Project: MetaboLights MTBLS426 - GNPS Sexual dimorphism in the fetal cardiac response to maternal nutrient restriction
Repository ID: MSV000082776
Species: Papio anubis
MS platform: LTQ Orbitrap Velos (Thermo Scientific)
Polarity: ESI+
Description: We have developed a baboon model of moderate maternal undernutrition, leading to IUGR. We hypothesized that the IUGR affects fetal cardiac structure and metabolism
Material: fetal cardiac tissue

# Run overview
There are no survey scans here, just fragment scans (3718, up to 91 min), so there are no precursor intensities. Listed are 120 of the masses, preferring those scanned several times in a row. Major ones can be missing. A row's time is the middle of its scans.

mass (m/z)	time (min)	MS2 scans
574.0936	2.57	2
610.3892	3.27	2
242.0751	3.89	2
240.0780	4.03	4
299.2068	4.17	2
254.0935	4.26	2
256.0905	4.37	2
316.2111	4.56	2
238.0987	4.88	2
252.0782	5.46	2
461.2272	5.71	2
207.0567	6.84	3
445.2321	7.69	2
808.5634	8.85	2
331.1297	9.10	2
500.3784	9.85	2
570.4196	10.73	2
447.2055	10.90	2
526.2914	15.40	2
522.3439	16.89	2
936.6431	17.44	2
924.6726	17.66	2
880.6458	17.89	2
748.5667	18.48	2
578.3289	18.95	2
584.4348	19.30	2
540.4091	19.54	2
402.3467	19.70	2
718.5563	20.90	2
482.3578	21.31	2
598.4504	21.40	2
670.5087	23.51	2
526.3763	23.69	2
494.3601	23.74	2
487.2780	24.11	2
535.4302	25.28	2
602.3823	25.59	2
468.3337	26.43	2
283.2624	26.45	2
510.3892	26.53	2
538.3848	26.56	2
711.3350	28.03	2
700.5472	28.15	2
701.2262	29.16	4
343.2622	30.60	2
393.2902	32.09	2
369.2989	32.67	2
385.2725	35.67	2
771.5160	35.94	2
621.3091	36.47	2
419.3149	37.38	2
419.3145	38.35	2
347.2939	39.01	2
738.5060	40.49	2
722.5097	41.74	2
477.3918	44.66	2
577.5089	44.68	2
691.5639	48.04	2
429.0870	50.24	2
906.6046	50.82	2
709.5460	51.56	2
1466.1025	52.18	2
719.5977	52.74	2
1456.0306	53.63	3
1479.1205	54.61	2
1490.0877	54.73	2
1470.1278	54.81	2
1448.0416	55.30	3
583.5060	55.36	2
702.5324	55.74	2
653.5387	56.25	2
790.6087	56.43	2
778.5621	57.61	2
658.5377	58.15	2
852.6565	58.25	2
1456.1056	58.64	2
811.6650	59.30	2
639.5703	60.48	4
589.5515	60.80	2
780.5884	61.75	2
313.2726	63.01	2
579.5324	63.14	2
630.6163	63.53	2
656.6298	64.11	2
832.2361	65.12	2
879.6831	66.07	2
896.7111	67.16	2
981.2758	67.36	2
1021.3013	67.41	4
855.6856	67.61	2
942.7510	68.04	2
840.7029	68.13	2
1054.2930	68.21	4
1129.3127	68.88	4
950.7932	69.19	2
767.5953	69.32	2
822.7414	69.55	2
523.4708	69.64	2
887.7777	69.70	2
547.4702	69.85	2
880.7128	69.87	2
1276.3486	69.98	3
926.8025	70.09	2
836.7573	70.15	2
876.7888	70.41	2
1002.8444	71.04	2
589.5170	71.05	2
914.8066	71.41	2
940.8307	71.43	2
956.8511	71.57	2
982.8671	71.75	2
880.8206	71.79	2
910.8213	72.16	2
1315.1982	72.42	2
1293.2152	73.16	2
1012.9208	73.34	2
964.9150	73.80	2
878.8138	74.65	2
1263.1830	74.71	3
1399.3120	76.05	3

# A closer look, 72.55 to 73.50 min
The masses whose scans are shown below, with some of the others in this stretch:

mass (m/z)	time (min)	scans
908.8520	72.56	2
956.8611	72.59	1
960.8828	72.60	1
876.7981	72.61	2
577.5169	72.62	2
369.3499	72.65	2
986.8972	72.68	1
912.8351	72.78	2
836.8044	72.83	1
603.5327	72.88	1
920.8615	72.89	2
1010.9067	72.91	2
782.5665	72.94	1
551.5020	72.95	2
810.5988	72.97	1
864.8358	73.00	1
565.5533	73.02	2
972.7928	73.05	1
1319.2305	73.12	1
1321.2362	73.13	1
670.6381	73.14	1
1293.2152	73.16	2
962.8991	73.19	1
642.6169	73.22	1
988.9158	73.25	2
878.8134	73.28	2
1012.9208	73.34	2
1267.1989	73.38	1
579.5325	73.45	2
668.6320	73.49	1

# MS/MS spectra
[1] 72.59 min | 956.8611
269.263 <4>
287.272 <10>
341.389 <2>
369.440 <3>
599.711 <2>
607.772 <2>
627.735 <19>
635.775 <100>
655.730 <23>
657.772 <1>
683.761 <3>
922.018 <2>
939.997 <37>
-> Best ion formula, uncertain: C61H114NO6+.

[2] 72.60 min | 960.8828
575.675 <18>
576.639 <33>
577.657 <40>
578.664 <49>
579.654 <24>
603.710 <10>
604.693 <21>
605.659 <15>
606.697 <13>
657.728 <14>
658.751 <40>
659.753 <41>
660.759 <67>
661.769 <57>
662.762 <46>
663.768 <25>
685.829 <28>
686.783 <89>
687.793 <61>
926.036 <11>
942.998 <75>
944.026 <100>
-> Best ion formula, uncertain: C61H116NO6+. The selected precursor is its M+2 isotope peak.

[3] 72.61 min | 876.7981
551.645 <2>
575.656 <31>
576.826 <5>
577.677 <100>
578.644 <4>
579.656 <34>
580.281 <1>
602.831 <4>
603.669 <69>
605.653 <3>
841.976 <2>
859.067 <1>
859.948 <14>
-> Ion formula C55H106NO6+; adduct and structure open. A better scan would help confirm this.

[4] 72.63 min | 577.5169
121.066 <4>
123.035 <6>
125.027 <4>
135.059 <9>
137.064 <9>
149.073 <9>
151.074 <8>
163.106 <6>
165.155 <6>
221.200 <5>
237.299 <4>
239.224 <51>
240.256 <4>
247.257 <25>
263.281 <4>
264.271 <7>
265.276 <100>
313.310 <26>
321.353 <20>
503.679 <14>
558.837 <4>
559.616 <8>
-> Ion formula C37H69O4+; adduct and structure open. A better scan would help confirm this. Much of the strong signal is not assigned to this ion.

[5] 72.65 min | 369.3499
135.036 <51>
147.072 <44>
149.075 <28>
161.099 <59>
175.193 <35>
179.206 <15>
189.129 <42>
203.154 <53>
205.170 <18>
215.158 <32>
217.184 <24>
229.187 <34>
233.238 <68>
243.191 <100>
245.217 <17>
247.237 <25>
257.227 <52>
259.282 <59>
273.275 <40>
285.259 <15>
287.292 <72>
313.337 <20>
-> Ion formula C27H45+; adduct and structure open. A better scan would help confirm this. Much of the strong signal is not assigned to this ion.

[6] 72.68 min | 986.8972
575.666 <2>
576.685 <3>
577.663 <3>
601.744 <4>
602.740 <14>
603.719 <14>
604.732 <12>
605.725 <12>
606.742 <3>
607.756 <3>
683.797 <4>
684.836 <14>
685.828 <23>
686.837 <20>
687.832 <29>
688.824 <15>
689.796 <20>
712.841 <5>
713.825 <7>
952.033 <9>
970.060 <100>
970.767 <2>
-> Best ion formula, uncertain: C63H118NO6+. The selected precursor is its M+2 isotope peak.

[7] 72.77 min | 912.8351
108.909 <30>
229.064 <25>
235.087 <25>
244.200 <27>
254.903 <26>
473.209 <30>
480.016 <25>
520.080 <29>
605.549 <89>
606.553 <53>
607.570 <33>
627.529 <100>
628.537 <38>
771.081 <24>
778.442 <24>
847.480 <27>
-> Best ion formula, uncertain: C59H110NO5+. A better scan would help confirm this.

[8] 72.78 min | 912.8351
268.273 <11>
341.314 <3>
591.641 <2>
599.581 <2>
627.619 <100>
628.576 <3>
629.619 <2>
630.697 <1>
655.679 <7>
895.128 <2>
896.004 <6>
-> Best ion formula, uncertain: C59H110NO5+. A better scan would help confirm this.

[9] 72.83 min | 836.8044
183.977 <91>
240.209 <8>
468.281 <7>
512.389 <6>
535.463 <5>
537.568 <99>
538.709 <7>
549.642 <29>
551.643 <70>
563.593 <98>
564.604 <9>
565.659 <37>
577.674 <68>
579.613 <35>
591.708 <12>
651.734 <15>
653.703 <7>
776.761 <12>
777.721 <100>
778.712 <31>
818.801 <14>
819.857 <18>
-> Best ion formula, uncertain: C53H106NO5+.

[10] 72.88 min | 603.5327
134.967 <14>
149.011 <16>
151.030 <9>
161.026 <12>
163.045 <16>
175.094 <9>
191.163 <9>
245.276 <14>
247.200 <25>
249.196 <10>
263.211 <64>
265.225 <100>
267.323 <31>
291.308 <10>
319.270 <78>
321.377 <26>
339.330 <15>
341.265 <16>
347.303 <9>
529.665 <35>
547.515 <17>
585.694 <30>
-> Best ion formula, uncertain: C39H71O4+. Much of the strong signal is not assigned to this ion.

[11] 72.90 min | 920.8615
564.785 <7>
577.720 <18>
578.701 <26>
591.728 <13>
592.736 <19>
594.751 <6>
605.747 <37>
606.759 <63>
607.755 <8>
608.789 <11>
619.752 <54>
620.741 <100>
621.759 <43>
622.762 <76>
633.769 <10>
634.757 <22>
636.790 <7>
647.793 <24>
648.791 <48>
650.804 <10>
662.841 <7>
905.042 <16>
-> Best ion formula, uncertain: C58H114NO6+.

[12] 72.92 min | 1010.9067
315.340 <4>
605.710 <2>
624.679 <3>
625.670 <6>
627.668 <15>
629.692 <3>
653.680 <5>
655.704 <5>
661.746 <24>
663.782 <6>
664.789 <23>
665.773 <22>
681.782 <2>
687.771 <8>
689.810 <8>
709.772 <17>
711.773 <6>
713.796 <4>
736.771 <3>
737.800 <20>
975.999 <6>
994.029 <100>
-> Best ion formula, uncertain: C65H120NO6+.

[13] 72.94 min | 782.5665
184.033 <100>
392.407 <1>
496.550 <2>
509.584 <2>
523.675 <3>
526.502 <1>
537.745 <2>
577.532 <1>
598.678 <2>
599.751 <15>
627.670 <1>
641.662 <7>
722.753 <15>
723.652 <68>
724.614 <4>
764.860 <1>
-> Best ion formula, uncertain: C44H81NO8P+.

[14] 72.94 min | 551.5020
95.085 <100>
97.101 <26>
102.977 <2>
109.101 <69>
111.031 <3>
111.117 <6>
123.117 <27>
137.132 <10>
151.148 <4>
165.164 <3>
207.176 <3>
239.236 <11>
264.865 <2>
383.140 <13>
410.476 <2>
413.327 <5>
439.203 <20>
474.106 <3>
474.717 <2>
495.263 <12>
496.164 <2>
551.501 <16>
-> Ion formula C35H67O4+; adduct and structure open. Class: Glycerolipids.
Peaks: 551.501 precursor; 239.236 C16H31O+; 151.148 C11H19+; 137.132 C10H17+; 123.117 C9H15+; 111.117 C8H15+; 109.101 C8H13+; 97.101 C7H13+; 95.085 C7H11+

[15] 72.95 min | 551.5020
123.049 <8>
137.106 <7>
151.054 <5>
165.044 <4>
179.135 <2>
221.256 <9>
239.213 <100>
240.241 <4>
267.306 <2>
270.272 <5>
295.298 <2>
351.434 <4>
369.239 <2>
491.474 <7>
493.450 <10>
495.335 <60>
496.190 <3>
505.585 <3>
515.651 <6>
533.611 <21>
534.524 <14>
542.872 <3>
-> Ion formula C35H67O4+; adduct and structure open. A better scan would help confirm this. Much of the strong signal is not assigned to this ion.

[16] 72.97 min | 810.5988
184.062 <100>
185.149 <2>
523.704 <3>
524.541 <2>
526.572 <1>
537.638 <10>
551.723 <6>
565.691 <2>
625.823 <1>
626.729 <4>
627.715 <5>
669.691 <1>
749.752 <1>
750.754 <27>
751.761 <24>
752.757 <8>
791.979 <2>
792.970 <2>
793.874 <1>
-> Best ion formula, uncertain: C46H85NO8P+.

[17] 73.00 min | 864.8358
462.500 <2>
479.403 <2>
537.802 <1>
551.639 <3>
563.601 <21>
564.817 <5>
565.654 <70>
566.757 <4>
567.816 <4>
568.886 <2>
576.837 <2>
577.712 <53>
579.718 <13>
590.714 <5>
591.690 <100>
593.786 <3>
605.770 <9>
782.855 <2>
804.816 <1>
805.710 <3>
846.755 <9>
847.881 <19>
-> Best ion formula, uncertain: C55H110NO5+. A better scan would help confirm this.

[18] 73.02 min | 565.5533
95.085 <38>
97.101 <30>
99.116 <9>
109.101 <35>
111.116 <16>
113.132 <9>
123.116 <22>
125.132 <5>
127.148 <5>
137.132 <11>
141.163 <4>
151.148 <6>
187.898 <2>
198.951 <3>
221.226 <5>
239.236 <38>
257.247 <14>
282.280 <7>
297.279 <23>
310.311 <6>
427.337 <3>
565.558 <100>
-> Ranked ion formulas (unconfirmed): C37H73O3+ 0.79. The first would be C37H72O3 as [M+H]+. Under C37H73O3+: assigned ions: 297.279 C19H37O2+, 257.247 C16H33O2+, 239.236 C16H31O+, 221.226 C16H29+, 151.148 C11H19+, 141.163 C10H21+, 137.132 C10H17+, 127.148 C9H19+, 125.132 C9H17+, 123.116 C9H15+, 113.132 C8H17+, 111.116 C8H15+, 109.101 C8H13+, 99.116 C7H15+, 97.101 C7H13+, 95.085 C7H11+. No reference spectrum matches.

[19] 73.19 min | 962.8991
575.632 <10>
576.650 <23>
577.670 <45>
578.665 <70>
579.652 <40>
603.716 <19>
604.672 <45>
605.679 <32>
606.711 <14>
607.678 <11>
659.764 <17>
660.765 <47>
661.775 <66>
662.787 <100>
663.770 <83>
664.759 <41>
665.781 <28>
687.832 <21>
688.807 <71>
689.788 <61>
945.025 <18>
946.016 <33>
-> Best ion formula, uncertain: C61H118NO6+. The selected precursor is its M+2 isotope peak.

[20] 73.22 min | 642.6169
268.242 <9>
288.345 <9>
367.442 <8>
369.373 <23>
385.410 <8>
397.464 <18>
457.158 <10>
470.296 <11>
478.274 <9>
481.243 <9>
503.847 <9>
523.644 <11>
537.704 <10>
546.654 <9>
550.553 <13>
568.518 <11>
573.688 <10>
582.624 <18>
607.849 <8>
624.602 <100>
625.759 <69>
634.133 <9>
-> Best ion formula, uncertain: C43H80NO2+.

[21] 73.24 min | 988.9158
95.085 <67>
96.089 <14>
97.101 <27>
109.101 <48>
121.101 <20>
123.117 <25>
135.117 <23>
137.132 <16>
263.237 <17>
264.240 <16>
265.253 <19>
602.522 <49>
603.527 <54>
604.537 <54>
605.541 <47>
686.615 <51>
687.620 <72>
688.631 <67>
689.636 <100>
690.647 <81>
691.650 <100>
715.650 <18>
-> Best ion formula, uncertain: C63H120NO6+. The selected precursor is its M+2 isotope peak.

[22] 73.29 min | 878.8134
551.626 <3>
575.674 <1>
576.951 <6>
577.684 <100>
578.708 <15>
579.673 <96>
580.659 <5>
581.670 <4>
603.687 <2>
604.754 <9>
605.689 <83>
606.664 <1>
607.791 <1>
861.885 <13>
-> Ion formula C55H108NO6+; adduct and structure open. A better scan would help confirm this.

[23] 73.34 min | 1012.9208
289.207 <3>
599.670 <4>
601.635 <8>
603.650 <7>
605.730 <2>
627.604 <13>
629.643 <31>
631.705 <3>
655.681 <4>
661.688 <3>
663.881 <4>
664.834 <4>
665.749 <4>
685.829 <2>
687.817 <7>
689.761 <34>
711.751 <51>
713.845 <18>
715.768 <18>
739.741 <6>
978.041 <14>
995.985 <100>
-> Best ion formula, uncertain: C65H122NO6+.

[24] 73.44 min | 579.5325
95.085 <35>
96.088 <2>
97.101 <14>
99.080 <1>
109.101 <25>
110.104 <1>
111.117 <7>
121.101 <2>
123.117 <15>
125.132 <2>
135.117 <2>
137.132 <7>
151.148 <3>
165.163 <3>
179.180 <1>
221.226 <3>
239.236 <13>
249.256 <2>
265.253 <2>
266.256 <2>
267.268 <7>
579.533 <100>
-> Best ion formula, uncertain: C37H71O4+.
Peaks: 579.533 precursor; 267.268 C18H35O+; 265.253 C18H33O+; 249.256 C18H33+; 239.236 C16H31O+; 221.226 C16H29+; 165.163 C12H21+; 151.148 C11H19+; 137.132 C10H17+; 135.117 C10H15+; 125.132 C9H17+; 123.117 C9H15+; 121.101 C9H13+; 111.117 C8H15+; 109.101 C8H13+; 97.101 C7H13+; 95.085 C7H11+

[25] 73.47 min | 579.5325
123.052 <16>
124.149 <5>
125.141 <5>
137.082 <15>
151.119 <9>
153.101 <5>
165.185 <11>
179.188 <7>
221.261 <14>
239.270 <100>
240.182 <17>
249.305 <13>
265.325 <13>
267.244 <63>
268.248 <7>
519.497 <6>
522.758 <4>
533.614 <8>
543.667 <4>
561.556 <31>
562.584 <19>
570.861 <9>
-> Ion formula C37H71O4+; adduct and structure open. A better scan would help confirm this. Much of the strong signal is not assigned to this ion.

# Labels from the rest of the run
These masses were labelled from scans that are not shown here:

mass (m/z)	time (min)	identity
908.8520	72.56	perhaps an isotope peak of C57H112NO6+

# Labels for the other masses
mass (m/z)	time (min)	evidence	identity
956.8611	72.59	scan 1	tentatively C61H114NO6+
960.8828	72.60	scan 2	perhaps an isotope peak of C61H116NO6+
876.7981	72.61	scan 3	probably C55H106NO6+
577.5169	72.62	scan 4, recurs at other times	probably C37H69O4+ (the spectrum may be mixed) (perhaps background, or a peak's tail)
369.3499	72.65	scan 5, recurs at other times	probably C27H45+ (the spectrum may be mixed) (perhaps background, or a peak's tail)
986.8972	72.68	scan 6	perhaps an isotope peak of C63H118NO6+
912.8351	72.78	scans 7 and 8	tentatively C59H110NO5+
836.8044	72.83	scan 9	tentatively C53H106NO5+
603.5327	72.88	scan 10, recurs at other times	tentatively C39H71O4+ (the spectrum may be mixed) (perhaps background, or a peak's tail)
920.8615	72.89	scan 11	tentatively C58H114NO6+
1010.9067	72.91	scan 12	tentatively C65H120NO6+
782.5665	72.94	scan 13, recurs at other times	tentatively C44H81NO8P+ (perhaps background, or a peak's tail)
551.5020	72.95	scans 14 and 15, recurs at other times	C35H67O4+ (perhaps background, or a peak's tail)
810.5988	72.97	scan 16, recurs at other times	tentatively C46H85NO8P+ (perhaps background, or a peak's tail)
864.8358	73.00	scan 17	tentatively C55H110NO5+
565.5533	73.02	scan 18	unknown
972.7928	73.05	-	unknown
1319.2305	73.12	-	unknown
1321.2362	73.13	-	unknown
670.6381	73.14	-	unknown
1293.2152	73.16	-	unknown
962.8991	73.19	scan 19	perhaps an isotope peak of C61H118NO6+
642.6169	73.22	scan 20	tentatively C43H80NO2+
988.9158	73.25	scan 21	perhaps an isotope peak of C63H120NO6+
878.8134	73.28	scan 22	probably C55H108NO6+
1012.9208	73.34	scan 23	tentatively C65H122NO6+
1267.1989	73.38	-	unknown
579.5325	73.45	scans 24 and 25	tentatively C37H71O4+
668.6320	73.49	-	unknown